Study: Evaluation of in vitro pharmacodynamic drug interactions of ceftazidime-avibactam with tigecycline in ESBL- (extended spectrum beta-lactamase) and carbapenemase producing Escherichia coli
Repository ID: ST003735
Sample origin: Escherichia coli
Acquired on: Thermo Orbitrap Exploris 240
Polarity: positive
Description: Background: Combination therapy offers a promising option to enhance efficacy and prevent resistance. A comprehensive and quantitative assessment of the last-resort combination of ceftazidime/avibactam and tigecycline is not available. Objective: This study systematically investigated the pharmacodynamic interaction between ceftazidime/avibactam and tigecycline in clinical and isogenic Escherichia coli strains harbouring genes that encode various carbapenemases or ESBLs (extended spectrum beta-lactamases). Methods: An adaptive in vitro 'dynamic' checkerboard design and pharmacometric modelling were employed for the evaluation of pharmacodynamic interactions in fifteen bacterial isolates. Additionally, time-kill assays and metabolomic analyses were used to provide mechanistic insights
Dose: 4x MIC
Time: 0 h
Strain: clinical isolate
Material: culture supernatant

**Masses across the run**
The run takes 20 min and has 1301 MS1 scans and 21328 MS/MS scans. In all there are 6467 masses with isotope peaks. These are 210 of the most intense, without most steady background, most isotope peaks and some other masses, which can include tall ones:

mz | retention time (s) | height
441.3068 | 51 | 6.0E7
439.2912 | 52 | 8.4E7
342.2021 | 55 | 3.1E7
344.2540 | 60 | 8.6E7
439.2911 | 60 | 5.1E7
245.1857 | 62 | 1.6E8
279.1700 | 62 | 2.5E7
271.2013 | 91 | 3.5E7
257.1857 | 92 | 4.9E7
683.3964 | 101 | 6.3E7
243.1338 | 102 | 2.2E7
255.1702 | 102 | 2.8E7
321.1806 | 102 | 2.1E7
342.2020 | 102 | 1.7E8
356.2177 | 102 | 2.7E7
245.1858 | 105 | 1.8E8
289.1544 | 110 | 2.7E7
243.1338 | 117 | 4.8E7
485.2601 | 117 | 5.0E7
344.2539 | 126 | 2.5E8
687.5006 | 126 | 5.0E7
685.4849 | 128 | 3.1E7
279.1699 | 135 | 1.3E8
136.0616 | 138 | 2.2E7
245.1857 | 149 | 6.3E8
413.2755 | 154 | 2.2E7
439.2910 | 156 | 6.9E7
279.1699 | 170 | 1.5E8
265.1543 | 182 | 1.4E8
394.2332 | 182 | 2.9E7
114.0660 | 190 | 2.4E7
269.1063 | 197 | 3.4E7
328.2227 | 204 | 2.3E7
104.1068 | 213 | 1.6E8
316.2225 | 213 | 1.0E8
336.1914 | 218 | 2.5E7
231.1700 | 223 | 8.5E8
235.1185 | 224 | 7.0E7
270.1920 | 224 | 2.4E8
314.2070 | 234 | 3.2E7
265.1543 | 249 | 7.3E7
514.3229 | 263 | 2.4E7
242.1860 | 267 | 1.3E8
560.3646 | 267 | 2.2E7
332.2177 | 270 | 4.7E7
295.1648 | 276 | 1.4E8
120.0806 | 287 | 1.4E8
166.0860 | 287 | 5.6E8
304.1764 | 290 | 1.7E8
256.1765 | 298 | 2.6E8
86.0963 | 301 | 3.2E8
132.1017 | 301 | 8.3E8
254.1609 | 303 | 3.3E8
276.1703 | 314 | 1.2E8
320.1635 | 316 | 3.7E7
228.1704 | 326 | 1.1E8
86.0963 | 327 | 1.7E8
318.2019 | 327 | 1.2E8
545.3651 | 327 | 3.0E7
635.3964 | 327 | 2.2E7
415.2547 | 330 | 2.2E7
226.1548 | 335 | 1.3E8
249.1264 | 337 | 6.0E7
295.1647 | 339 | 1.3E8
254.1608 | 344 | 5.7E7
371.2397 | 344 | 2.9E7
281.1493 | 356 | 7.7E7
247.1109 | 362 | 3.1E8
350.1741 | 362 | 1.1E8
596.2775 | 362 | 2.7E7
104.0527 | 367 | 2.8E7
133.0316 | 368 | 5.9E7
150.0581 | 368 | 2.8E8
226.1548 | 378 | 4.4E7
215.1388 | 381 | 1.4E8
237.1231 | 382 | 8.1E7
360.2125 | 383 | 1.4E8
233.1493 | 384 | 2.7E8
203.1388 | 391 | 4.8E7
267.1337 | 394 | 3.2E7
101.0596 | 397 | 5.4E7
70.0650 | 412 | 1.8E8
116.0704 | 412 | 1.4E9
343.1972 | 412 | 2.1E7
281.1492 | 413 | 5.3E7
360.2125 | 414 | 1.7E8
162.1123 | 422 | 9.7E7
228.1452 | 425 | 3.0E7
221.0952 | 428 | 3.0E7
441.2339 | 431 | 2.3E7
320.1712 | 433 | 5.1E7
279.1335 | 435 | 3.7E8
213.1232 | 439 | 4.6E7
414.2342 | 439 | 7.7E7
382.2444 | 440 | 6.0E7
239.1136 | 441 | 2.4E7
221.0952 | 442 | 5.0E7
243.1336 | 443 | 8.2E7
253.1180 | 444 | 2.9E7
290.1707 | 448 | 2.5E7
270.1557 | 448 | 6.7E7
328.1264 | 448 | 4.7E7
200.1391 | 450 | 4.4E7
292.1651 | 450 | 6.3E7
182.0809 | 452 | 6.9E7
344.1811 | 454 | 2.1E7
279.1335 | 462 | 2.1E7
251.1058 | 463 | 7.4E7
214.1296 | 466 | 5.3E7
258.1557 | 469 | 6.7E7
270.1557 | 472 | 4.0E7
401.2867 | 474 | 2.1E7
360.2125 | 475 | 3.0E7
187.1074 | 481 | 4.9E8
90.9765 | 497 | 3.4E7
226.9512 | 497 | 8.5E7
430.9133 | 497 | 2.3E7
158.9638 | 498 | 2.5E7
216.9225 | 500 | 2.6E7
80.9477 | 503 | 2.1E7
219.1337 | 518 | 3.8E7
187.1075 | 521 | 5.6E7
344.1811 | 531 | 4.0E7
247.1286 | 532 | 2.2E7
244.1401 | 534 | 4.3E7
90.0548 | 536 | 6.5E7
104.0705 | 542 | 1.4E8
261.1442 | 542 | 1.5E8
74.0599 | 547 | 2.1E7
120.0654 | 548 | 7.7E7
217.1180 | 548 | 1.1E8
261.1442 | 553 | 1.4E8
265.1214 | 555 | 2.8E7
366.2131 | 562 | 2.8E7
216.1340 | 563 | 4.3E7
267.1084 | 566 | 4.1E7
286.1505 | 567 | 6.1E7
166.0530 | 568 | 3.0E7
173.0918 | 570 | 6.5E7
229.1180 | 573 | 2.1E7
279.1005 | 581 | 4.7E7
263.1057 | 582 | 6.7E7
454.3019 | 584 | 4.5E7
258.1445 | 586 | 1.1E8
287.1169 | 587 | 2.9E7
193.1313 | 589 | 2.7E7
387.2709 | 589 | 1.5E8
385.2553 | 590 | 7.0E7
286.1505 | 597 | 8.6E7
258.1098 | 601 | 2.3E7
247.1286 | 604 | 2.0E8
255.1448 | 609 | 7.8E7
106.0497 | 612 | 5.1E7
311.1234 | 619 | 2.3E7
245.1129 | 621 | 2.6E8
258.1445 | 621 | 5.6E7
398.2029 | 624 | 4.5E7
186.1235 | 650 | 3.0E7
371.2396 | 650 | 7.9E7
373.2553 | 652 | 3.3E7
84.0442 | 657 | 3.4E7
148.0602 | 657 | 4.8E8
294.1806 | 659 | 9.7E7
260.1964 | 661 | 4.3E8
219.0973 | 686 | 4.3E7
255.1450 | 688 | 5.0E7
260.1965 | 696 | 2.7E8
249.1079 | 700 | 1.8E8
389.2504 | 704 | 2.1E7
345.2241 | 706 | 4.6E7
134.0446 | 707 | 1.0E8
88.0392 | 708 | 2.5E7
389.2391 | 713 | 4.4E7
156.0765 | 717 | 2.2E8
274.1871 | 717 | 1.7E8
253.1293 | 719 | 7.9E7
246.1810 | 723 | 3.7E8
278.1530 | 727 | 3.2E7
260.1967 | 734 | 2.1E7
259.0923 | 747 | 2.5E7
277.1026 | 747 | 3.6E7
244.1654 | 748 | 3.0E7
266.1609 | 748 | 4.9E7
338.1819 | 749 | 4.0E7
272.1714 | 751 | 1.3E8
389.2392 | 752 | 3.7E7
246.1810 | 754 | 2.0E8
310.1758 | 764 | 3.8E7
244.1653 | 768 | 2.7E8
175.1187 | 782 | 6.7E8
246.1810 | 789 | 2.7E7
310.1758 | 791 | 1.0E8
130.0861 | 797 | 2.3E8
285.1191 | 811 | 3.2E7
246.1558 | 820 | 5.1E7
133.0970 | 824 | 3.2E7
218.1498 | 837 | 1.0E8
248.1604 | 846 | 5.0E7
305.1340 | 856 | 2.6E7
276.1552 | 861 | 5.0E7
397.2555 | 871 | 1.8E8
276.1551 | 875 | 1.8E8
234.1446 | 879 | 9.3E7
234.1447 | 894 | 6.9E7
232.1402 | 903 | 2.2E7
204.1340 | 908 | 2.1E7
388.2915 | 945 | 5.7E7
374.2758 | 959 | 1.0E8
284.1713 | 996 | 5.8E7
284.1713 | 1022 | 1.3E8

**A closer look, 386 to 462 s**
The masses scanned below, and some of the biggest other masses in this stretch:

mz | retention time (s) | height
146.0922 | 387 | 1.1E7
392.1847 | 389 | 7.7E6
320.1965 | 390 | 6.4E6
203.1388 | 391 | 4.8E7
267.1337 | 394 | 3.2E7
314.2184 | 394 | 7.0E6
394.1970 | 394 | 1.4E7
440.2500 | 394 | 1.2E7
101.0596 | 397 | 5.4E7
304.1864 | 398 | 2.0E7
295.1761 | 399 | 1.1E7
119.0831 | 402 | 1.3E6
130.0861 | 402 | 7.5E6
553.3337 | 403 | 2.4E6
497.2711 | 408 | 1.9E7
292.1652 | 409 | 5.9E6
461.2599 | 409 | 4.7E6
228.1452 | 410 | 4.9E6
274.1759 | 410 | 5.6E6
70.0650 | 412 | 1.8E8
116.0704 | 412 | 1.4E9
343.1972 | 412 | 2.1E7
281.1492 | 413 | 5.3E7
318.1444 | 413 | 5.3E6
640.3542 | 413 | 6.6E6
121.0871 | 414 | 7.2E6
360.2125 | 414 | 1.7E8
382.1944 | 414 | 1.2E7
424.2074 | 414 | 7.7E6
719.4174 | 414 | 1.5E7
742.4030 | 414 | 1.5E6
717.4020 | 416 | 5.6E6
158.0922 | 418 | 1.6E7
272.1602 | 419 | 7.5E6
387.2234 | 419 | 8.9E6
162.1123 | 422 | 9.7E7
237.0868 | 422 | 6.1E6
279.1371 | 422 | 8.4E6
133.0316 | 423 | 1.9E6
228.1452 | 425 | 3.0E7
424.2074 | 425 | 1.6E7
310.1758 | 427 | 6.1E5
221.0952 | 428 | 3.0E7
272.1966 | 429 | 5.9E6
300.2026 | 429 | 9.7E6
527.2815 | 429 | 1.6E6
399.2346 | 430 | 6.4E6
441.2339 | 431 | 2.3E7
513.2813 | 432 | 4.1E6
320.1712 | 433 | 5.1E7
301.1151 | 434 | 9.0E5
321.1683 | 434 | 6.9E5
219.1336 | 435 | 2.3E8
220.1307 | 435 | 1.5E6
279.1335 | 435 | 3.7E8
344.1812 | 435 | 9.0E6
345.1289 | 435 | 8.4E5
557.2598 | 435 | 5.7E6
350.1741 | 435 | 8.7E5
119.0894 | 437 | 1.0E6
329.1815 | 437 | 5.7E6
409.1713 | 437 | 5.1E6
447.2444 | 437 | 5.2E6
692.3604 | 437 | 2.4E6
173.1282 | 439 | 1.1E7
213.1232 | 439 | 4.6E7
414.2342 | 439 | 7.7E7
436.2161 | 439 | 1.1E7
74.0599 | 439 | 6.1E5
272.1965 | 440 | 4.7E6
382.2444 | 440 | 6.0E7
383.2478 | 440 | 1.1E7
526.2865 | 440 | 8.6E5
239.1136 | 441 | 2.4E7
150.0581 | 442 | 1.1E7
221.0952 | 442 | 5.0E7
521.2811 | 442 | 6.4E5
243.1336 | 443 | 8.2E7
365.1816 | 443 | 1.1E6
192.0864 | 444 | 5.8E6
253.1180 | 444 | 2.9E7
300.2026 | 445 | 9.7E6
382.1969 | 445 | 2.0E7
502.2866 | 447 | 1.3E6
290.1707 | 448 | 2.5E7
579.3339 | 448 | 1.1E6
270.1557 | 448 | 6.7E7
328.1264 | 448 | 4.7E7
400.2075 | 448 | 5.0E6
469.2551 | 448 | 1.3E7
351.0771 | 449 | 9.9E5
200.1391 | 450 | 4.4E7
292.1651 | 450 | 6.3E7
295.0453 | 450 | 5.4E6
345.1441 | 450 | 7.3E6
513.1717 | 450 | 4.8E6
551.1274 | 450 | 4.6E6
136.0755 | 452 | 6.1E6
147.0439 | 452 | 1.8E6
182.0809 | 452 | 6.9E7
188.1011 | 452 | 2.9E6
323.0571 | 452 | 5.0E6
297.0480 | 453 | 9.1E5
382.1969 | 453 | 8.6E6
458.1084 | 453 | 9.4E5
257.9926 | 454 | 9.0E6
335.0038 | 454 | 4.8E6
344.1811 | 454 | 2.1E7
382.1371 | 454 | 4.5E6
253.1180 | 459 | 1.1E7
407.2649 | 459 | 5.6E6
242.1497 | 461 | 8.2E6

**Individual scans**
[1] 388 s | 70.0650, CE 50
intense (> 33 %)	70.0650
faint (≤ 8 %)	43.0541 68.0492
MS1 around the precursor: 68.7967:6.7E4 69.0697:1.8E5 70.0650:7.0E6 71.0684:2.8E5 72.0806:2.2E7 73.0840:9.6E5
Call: Precursor loses HCN to 43.0541. Composition C4H8N+; not identified further.

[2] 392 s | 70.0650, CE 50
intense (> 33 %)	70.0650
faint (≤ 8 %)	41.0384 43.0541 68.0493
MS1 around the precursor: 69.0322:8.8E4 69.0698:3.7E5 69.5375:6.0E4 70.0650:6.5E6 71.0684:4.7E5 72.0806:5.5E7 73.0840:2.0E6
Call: Precursor loses HCN to 43.0541. Fragment formulas: 43.0541 C3H7+, 41.0384 C3H5+. Composition C4H8N+; not identified further.

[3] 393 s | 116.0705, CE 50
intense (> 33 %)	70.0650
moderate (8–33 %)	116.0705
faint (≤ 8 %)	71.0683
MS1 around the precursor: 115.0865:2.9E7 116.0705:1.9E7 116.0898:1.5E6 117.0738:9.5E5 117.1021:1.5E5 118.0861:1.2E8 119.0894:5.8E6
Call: Precursor loses CH2O2 to 70.0650. Composition C5H10NO2+; not identified further. Possibly formed in the source.

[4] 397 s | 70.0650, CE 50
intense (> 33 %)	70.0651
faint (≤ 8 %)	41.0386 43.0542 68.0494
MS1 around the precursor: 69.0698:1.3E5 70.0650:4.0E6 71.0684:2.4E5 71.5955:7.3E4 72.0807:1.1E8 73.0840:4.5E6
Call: Comes out with scan 3, which has this ion among its fragments, so it may be a piece formed before the scan. Going by this scan only: Precursor loses HCN to 43.0542. Composition C4H8N+; not identified further. Possibly formed in the source.

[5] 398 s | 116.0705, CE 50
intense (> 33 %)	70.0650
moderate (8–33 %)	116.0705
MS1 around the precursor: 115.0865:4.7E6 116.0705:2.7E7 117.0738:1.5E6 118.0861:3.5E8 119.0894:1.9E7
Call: Precursor loses CH2O2 to 70.0650. Composition C5H10NO2+; not identified further. A better scan would help confirm this.
Ranked candidates for C5H9NO2 [M+H]+: 23% Proline, O=C(O)C1CCCN1; 77% not listed

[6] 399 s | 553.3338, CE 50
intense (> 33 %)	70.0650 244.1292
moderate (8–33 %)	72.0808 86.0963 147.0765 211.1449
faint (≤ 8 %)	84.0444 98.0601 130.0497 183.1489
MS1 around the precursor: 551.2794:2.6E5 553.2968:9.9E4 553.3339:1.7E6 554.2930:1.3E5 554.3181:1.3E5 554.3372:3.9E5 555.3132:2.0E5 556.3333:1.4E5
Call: Composition C26H45N6O7+; not identified further.

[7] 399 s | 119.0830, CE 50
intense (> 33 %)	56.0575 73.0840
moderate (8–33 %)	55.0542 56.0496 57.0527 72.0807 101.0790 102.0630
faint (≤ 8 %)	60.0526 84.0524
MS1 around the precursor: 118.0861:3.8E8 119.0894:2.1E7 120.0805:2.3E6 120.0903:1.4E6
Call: By mass alone: 72.0807 C4H10N+, 56.0496 C3H6N+, 55.0542 C4H7+. No formula scored well. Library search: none. The spectrum may be mixed.

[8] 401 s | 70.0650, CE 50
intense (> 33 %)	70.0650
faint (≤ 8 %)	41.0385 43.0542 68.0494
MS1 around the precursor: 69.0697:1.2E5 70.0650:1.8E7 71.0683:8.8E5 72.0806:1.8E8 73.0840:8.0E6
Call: Elutes with scan 3, which has this ion among its fragments, so it may be a piece broken off in the ion source. From this scan alone: Precursor loses HCN to 43.0542. Assigned ions: 43.0542 C3H7+, 41.0385 C3H5+. Composition C4H8N+; not identified further.

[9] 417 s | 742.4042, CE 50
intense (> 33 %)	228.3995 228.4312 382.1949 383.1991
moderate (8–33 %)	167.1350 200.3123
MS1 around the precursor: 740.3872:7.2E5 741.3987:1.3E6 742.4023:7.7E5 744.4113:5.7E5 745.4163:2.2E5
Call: Composition C32H58N6NaO12+; not identified further. The selected precursor is its M+1 isotope peak.

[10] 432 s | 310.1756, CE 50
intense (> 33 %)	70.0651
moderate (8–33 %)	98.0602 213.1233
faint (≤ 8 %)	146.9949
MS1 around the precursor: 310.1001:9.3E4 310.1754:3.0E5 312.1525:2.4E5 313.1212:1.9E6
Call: Ion C15H24N3O4+, likely [M+H]+ of C15H23N3O4; structure open.
Ranked candidates for C15H23N3O4 [M+H]+: 41% Pro-Pro-Pro, O=C(O)C1CCCN1C(=O)C1CCCN1C(=O)C1CCCN1; 4% CC=C(NC(=O)C1CCCN1C(=O)C1CCCN1)C(=O)OC (in silico); 55% not listed

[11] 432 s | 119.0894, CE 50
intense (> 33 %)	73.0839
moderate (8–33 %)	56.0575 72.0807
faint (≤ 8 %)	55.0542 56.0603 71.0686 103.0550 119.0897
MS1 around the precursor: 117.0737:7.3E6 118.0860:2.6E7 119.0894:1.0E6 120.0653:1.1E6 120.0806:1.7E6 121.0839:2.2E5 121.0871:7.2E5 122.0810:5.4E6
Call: Precursor loses CH2O2 to 73.0839. No formula scored well. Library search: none.

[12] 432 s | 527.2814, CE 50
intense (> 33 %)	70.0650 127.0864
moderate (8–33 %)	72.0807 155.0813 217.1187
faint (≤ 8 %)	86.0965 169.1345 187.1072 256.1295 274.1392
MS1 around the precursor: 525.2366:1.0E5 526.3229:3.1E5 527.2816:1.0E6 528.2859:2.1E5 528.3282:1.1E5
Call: Fragments: 155.0813 C7H11N2O2+, 127.0864 C6H11N2O+, 70.0650 C4H8N+. Tentative composition C23H39N6O8+.

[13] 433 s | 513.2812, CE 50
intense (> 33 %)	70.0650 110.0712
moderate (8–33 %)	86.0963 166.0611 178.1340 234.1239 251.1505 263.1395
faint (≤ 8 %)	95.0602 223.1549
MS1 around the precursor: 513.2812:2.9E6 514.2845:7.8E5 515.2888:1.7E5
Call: Assigned ions: 166.0611 C7H8N3O2+, 110.0712 C5H8N3+, 70.0650 C4H8N+. Tentatively Angiotensin I/II (5-8), CCC(C)C(N)C(=O)NC(Cc1cnc[nH]1)C(=O)N1CCCC1C(=O)NC(Cc1ccccc1)C(=O)O or a related isomer (C26H36N6O5, [M+H]+).

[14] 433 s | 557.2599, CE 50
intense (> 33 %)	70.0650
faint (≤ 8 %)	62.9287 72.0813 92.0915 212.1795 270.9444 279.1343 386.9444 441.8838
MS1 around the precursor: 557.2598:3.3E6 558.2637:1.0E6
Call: Tentative composition C28H37N4O8+. A better scan would help confirm this.

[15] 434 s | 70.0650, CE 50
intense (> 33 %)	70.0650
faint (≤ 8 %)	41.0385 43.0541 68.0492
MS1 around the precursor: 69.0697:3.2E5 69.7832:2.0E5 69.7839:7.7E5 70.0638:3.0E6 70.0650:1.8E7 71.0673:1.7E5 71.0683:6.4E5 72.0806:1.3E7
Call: This mass peaks at the same time as that of scan 3, which has this ion among its fragments, so it may be a piece broken off in the ion source. Without that clue: Precursor loses HCN to 43.0541. Composition C4H8N+; not identified further.

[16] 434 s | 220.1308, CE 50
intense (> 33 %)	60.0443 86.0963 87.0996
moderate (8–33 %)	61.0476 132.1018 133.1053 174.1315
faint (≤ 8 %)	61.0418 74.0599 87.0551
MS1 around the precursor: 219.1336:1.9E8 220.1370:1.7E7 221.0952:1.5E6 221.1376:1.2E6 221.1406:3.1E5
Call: By mass alone: 132.1018 C6H14NO2+, 86.0963 C5H12N+, 74.0599 C3H8NO+, 60.0443 C2H6NO+. No formula scored well. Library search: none. The spectrum may be mixed.

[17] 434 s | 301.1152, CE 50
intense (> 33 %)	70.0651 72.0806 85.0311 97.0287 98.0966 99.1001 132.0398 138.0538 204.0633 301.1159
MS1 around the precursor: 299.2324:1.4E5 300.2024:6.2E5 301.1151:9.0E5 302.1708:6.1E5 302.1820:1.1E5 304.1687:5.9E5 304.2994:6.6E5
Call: Ion C14H18N2NaO4+, likely [M+Na]+ of C14H18N2O4; structure open. Likely class: Carboxylic acids and derivatives.
Ranked candidates for C14H18N2O4 [M+Na]+: 23% prolyltyrosine, O=C(O)C(Cc1ccc(O)cc1)NC(=O)C1CCCN1; 6% tyrosyl-proline, NC(Cc1ccc(O)cc1)C(=O)N1CCCC1C(=O)O; 71% not listed

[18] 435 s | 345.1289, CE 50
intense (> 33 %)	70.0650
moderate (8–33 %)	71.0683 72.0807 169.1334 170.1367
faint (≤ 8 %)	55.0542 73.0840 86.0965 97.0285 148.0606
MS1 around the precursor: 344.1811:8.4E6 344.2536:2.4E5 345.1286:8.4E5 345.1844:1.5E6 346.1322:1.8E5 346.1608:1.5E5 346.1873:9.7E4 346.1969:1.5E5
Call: By mass alone: 169.1334 C9H17N2O+, 72.0807 C4H10N+, 70.0650 C4H8N+. No formula scored well. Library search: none. The spectrum may be mixed.

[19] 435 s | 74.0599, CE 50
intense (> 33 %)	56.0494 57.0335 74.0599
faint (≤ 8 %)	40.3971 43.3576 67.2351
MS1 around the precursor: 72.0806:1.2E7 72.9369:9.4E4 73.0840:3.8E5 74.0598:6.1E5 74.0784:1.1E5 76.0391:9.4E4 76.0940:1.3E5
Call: Precursor loses NH3 to 57.0335, H2O to 56.0494. Ion C3H8NO+, likely [M+H]+ of C3H7NO; structure open.
Ranked candidates for C3H7NO [M+H]+: 39% Aminoacetone, CC(=O)CN; 9% Propanamide, CCC(N)=O; 3% 2-aminoprop-2-en-1-ol, C=C(N)CO; 49% not listed

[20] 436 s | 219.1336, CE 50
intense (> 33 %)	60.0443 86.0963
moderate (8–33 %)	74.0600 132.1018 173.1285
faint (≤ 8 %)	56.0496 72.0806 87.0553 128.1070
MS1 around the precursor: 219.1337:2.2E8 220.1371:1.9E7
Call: Precursor loses CH2O2 to 173.1285. Ion C9H19N2O4+, likely [M+H]+ of C9H18N2O4; structure open.

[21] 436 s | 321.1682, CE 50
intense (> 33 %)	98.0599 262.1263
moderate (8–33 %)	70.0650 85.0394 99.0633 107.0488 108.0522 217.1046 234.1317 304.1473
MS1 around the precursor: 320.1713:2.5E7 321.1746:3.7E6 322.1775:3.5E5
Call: Probably not a sample metabolite as such: magnesium adduct ion, MgC12H29N2O4S+. The spectrum may be mixed.

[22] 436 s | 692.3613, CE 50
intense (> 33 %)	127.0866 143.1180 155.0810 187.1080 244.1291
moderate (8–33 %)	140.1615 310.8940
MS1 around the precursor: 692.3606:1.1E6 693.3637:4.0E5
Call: Tentatively Gly-Val-Tyr, CC(C)C(NC(=O)CN)C(=O)NC(Cc1ccc(O)cc1)C(=O)O or a related isomer (C16H23N3O5, [2M+NH4]+). This ion alone may not settle the call.

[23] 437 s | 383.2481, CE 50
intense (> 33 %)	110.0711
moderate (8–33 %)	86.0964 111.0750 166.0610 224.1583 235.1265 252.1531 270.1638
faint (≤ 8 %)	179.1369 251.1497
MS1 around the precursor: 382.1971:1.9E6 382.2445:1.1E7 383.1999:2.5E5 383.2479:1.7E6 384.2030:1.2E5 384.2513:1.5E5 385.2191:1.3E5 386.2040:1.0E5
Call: Tentatively CCC(C)C(N)C(=O)NC(Cc1cnc[nH]1)C(=O)NC(CC(C)C)C(=O)O or a related isomer (C18H31N5O4, [M+H]+). Likely class: Polypeptides. The selected precursor is its M+1 isotope peak.

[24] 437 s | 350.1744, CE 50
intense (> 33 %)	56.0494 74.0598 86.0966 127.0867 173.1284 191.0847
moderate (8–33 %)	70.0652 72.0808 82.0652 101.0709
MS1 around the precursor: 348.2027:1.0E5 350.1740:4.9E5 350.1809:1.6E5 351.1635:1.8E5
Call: By mass alone: 173.1284 C8H17N2O2+, 127.0867 C6H11N2O+, 86.0966 C5H12N+, 74.0598 C3H8NO+, 56.0494 C3H6N+. Candidate ion formulas, none certain: C14H28N3O5S+, score 0.37. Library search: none.

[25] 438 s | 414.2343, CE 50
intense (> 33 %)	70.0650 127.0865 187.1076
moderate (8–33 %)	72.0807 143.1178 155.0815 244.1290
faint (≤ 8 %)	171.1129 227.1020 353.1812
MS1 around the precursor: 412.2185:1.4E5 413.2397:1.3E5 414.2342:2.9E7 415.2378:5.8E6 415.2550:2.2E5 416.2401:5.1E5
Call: Tentatively CC(N)C(=O)NC(C(=O)NCC(=O)N1CCCC1C(=O)NC(C)C(=O)O)C(C)C or a related isomer (C18H31N5O6, [M+H]+).
Ranked candidates for C18H31N5O6 [M+H]+: 39% CC(N)C(=O)NC(C(=O)NCC(=O)N1CCCC1C(=O)NC(C)C(=O)O)C(C)C; 3% CC(NC(=O)C1CCCN1C(=O)CNC(=O)C(C)NC(=O)C(N)C(C)C)C(=O)O (in silico); 58% not listed

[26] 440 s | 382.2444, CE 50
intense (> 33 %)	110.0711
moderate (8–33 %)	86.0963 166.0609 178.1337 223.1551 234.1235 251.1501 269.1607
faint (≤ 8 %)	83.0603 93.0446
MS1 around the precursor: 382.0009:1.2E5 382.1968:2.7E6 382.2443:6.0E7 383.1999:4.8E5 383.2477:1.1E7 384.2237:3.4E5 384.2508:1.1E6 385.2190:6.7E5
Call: Assigned ions: 251.1501 C12H19N4O2+, 110.0711 C5H8N3+. Composition C18H32N5O4+; not identified further. Likely class: Polypeptides.

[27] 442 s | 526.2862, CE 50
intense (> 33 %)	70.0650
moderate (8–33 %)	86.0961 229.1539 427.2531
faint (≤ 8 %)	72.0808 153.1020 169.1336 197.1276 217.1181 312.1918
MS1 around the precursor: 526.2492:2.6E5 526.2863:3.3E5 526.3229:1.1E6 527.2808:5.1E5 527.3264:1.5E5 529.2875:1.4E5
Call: Assigned product ions: 312.1918 C15H26N3O4+, 229.1539 C11H21N2O3+, 217.1181 C9H17N2O4+, 86.0961 C5H12N+, 72.0808 C4H10N+, 70.0650 C4H8N+. Ion C24H40N5O8+, likely [M+H]+ of C24H39N5O8; structure open.

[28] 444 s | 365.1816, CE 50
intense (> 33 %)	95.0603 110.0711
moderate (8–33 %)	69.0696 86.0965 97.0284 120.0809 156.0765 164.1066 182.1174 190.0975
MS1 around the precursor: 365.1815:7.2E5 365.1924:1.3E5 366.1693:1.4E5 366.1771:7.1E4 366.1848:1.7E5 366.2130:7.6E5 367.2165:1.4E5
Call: Tentative composition C17H25N4O5+.

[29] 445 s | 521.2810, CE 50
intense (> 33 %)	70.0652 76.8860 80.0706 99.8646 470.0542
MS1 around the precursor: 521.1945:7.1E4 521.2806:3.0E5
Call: Tentative composition C22H41N4O10+. This ion alone may not settle the call. Some main peaks are unassigned, so the spectrum may be mixed.

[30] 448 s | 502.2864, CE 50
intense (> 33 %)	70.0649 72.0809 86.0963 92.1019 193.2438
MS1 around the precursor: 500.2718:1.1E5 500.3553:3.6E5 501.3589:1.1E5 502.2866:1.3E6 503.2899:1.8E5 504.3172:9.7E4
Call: Composition C22H40N5O8+; not identified further. This ion alone may not settle the call.

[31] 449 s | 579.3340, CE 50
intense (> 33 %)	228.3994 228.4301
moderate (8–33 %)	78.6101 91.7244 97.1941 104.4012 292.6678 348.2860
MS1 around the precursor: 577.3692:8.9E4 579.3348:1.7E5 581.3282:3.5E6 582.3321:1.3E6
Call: Composition C24H47N6O10+; not identified further. This ion alone may not settle the call. Some main peaks are unassigned, so the spectrum may be mixed.

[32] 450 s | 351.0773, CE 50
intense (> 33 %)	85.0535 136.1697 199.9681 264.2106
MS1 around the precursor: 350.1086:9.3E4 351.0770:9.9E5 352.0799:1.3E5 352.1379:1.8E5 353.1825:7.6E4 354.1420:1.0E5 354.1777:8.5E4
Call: Composition C14H20KN2O4S+; not identified further. This ion alone may not settle the call.

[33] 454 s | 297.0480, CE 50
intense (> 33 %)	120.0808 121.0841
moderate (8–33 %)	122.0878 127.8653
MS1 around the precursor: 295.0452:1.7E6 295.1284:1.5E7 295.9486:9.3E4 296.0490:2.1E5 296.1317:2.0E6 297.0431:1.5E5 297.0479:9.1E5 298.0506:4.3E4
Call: Composition C10H14KN2O6+; not identified further. This ion alone may not settle the call.

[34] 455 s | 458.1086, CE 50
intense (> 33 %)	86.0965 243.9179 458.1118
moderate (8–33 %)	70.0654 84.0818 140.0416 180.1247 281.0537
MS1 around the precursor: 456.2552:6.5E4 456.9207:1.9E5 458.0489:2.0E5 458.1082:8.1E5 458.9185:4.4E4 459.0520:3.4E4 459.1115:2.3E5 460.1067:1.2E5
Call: By mass alone: 86.0965 C5H12N+, 70.0654 C4H8N+. No formula scored well. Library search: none.

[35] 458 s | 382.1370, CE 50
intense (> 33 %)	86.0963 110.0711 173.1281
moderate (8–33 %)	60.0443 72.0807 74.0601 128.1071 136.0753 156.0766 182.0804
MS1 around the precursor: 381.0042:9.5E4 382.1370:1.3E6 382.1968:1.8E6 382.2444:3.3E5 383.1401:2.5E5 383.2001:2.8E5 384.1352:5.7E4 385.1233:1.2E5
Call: Tentatively Pro-Val-Glu, CC(C)C(NC(=O)C1CCCN1)C(=O)NC(CCC(=O)O)C(=O)O or a related isomer (C15H25N3O6, [M+K]+). This ion alone may not settle the call. The spectrum may be mixed.

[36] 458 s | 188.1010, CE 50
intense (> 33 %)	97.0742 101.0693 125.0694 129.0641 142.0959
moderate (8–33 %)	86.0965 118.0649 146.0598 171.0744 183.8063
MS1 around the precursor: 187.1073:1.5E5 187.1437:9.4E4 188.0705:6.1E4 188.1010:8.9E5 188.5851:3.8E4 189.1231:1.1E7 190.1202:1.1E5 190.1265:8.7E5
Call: Precursor loses NH3 to 171.0744, CH2O2 to 142.0959. No formula scored well. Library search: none.

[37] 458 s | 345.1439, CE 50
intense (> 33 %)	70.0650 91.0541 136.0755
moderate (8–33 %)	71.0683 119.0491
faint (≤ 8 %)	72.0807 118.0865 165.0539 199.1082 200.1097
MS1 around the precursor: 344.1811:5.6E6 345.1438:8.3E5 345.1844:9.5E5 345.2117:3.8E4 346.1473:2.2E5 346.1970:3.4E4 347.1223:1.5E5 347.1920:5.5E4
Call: Likely Tyr-Tyr, NC(Cc1ccc(O)cc1)C(=O)NC(Cc1ccc(O)cc1)C(=O)O or a close isomer (C18H20N2O5, [M+H]+). The spectrum may be mixed.

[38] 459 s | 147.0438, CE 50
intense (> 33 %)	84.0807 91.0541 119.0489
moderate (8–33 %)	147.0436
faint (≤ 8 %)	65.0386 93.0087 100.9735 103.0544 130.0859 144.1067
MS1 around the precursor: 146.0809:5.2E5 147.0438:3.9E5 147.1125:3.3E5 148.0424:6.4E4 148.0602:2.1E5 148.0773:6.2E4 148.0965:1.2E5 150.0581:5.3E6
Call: Precursor loses CO to 119.0489. By mass alone: 103.0544 C8H7+, 91.0541 C7H7+, 84.0807 C5H10N+, 65.0386 C5H5+. No formula scored well. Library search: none.

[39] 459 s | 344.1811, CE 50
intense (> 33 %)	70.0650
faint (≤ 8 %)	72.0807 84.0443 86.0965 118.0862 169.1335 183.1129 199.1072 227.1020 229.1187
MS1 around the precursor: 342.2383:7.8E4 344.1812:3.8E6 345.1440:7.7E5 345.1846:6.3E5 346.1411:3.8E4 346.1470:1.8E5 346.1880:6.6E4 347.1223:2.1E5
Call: Comes out with scan 35, and together they fit one molecule, C15H25N3O6, as [M+K]+ there and [M+H]+ here. From this scan alone: Tentatively Pro-Glu-Val, CC(C)C(NC(=O)C(CCC(=O)O)NC(=O)C1CCCN1)C(=O)O or a related isomer (C15H25N3O6, [M+H]+).

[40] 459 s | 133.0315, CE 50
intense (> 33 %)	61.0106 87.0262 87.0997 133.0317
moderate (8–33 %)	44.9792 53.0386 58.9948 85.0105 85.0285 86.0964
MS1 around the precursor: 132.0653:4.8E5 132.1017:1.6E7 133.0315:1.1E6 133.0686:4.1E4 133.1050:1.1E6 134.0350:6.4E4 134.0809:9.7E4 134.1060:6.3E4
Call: Precursor loses CH2O2 to 87.0262. Ion C5H9O2S+, likely [M+H]+ of C5H8O2S; structure open. The spectrum may be mixed.
Ranked candidates for C5H8O2S [M+H]+: 19% 3-methylsulfanyloxolan-2-one, CSC1CCOC1=O; 81% not listed

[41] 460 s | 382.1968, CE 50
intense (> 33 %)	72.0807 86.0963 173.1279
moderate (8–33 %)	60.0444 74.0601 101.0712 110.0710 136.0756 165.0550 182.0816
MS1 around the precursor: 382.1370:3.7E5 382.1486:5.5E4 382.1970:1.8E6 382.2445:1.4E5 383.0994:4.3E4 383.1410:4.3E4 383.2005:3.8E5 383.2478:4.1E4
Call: Ion C18H28N3O6+, likely [M+H]+ of C18H27N3O6; structure open.
Ranked candidates for C18H27N3O6 [M+H]+: 24% Leu-Ser-Tyr, CC(C)CC(N)C(=O)NC(CO)C(=O)NC(Cc1ccc(O)cc1)C(=O)O; 15% Ile-Ser-Tyr, CCC(C)C(N)C(=O)NC(CO)C(=O)NC(Cc1ccc(O)cc1)C(=O)O; 61% not listed

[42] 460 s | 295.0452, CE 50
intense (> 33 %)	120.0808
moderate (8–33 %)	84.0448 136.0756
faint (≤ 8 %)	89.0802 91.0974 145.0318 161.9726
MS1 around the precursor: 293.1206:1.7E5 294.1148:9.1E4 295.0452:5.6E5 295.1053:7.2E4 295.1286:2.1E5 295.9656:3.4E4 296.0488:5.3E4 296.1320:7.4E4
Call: By mass alone: 84.0448 C4H6NO+. Candidate ion formulas, none certain: C11H11ClF3N2O2+, score 0.09. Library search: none.

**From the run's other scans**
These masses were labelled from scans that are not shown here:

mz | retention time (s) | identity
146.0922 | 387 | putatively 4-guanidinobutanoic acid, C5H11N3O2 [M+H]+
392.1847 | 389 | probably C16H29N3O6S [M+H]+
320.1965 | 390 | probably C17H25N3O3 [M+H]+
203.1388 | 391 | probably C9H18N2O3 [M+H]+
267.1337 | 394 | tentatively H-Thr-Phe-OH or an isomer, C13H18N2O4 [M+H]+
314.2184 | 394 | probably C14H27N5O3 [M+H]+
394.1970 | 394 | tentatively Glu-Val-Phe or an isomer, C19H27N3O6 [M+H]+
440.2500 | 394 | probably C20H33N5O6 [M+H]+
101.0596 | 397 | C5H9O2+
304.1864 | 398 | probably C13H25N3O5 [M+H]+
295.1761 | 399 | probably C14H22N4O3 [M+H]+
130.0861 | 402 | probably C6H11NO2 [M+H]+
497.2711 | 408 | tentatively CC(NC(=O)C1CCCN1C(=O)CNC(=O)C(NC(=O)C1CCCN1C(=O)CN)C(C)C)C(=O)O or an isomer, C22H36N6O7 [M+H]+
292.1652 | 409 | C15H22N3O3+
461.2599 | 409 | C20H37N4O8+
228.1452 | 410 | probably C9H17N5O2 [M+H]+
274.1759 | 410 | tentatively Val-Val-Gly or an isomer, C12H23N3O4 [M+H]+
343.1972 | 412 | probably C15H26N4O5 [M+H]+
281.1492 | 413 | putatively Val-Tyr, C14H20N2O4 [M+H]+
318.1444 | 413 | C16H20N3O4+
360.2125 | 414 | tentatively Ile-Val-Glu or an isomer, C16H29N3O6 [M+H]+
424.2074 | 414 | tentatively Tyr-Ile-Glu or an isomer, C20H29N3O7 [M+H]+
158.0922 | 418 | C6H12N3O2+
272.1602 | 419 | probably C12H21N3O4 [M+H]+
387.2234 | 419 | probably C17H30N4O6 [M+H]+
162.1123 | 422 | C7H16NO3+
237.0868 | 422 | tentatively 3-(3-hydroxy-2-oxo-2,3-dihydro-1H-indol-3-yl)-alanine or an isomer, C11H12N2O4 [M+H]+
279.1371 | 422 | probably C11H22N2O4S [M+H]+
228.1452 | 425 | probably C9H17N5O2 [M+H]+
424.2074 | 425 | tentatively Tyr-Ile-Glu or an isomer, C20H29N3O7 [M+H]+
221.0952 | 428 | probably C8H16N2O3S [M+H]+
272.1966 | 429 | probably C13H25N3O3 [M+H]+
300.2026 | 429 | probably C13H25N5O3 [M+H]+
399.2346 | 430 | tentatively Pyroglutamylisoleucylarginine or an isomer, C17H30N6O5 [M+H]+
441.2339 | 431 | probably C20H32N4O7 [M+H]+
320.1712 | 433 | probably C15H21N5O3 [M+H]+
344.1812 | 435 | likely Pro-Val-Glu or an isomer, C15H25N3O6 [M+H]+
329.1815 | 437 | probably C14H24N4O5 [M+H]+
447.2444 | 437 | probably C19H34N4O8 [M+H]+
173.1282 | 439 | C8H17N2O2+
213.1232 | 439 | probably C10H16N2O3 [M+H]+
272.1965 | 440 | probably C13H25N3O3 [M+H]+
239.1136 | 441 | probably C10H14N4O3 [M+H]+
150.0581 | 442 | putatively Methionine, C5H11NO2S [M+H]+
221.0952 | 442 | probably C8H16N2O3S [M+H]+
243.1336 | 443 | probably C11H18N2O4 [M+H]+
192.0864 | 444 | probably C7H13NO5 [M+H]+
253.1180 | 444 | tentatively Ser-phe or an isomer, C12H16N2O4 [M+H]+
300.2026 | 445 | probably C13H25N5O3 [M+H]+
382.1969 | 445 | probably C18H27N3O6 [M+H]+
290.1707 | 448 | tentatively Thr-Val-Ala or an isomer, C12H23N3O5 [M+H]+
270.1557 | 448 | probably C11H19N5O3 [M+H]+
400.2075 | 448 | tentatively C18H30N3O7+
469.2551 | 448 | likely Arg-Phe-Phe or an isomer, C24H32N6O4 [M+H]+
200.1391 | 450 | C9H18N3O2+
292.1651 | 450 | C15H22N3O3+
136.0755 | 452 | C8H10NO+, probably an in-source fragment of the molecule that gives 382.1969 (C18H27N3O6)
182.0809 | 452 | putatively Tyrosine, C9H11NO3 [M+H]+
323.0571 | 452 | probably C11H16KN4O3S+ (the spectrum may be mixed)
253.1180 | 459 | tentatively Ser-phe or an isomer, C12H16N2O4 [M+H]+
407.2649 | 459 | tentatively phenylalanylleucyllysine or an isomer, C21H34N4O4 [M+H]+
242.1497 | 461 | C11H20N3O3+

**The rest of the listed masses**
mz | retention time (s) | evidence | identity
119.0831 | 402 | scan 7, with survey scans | probably an isotope peak of 118.0861
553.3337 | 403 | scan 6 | C26H45N6O7+
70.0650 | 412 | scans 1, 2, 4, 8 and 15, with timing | C4H8N+, probably an in-source fragment of the molecule that gives 116.0704 (C5H10NO2+)
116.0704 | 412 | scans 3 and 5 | C5H10NO2+
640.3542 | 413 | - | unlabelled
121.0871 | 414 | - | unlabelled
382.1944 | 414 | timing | probably [M+Na]+ of the molecule that gives 360.2125 (tentatively Ile-Val-Glu or an isomer)
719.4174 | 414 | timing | probably [2M+H]+ of the molecule that gives 360.2125 (tentatively Ile-Val-Glu or an isomer)
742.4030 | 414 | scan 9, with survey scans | probably an isotope peak of 741.3991
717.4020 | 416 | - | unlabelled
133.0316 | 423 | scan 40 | probably C5H8O2S [M+H]+ (the spectrum may be mixed)
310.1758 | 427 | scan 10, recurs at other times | probably C15H23N3O4 [M+H]+ (perhaps background, or a peak's tail)
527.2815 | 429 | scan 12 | tentatively C23H39N6O8+
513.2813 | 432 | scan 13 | tentatively Angiotensin I/II (5-8) or an isomer, C26H36N6O5 [M+H]+
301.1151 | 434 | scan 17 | probably C14H18N2O4 [M+Na]+
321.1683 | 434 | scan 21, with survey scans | probably an isotope peak of 320.1712
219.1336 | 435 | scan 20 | probably C9H18N2O4 [M+H]+
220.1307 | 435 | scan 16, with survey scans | probably an isotope peak of 219.1336
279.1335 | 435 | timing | probably [M+H]+ of the molecule that gives 301.1151 (C14H18N2O4)
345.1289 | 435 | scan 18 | unlabelled
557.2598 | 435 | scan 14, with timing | probably [2M+H]+ of the molecule that gives 301.1151 (C14H18N2O4)
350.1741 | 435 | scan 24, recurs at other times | unlabelled (perhaps background, or a peak's tail)
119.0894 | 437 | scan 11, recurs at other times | unlabelled (perhaps background, or a peak's tail)
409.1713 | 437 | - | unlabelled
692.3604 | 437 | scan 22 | tentatively Gly-Val-Tyr or an isomer, C16H23N3O5 [2M+NH4]+
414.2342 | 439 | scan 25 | tentatively CC(N)C(=O)NC(C(=O)NCC(=O)N1CCCC1C(=O)NC(C)C(=O)O)C(C)C or an isomer, C18H31N5O6 [M+H]+
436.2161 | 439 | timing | probably [M+Na]+ of the molecule that gives 414.2342 (C18H31N5O6)
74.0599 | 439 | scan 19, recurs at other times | probably C3H7NO [M+H]+ (perhaps background, or a peak's tail)
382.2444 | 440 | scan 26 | C18H32N5O4+
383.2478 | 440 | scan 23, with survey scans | probably an isotope peak of 382.2444
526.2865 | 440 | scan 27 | probably C24H39N5O8 [M+H]+
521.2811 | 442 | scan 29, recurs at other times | tentatively C22H41N4O10+ (the spectrum may be mixed) (perhaps background, or a peak's tail)
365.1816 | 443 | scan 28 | tentatively C17H25N4O5+
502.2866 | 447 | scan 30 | probably C22H40N5O8+
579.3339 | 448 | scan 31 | probably C24H47N6O10+ (the spectrum may be mixed)
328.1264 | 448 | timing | probably [M+K]+ of the molecule that gives 290.1707 (tentatively Thr-Val-Ala or an isomer)
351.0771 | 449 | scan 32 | probably C14H20KN2O4S+
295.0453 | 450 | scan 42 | unlabelled
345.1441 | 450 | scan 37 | likely Tyr-Tyr or an isomer, C18H20N2O5 [M+H]+ (the spectrum may be mixed)
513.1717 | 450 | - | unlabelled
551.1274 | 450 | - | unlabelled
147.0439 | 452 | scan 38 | unlabelled
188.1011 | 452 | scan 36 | unlabelled
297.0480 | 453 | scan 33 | probably C10H14KN2O6+
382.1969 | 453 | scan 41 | probably C18H27N3O6 [M+H]+
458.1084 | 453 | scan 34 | unlabelled
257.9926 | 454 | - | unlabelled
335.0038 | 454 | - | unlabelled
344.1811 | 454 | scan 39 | tentatively Pro-Glu-Val or an isomer, C15H25N3O6 [M+H]+
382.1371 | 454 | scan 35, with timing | tentatively Pro-Val-Glu or an isomer, C15H25N3O6 [M+K]+ (the spectrum may be mixed), though it may just be [M+K]+ of the molecule that gives 344.1811 (tentatively Pro-Glu-Val or an isomer)

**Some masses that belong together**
- At 414 s, 3 masses probably come from one molecule, tentatively Ile-Val-Glu or an isomer (C16H29N3O6): 360.2125 [M+H]+, 382.1944 [M+Na]+ and 719.4174 [2M+H]+.
- At 434 s, 3 masses probably come from one molecule, C14H18N2O4: 301.1151 [M+Na]+, 279.1335 [M+H]+ and 557.2598 [2M+H]+.
- At 439 s, 2 masses probably come from one molecule, tentatively CC(N)C(=O)NC(C(=O)NCC(=O)N1CCCC1C(=O)NC(C)C(=O)O)C(C)C or an isomer (C18H31N5O6): 414.2342 [M+H]+ and 436.2161 [M+Na]+.
- At 448 s, 2 masses probably come from one molecule, tentatively Thr-Val-Ala or an isomer (C12H23N3O5): 290.1707 [M+H]+ and 328.1264 [M+K]+.
- At 453 s, 2 masses probably come from one molecule, C18H27N3O6: 382.1969 [M+H]+ and 136.0755 fragment.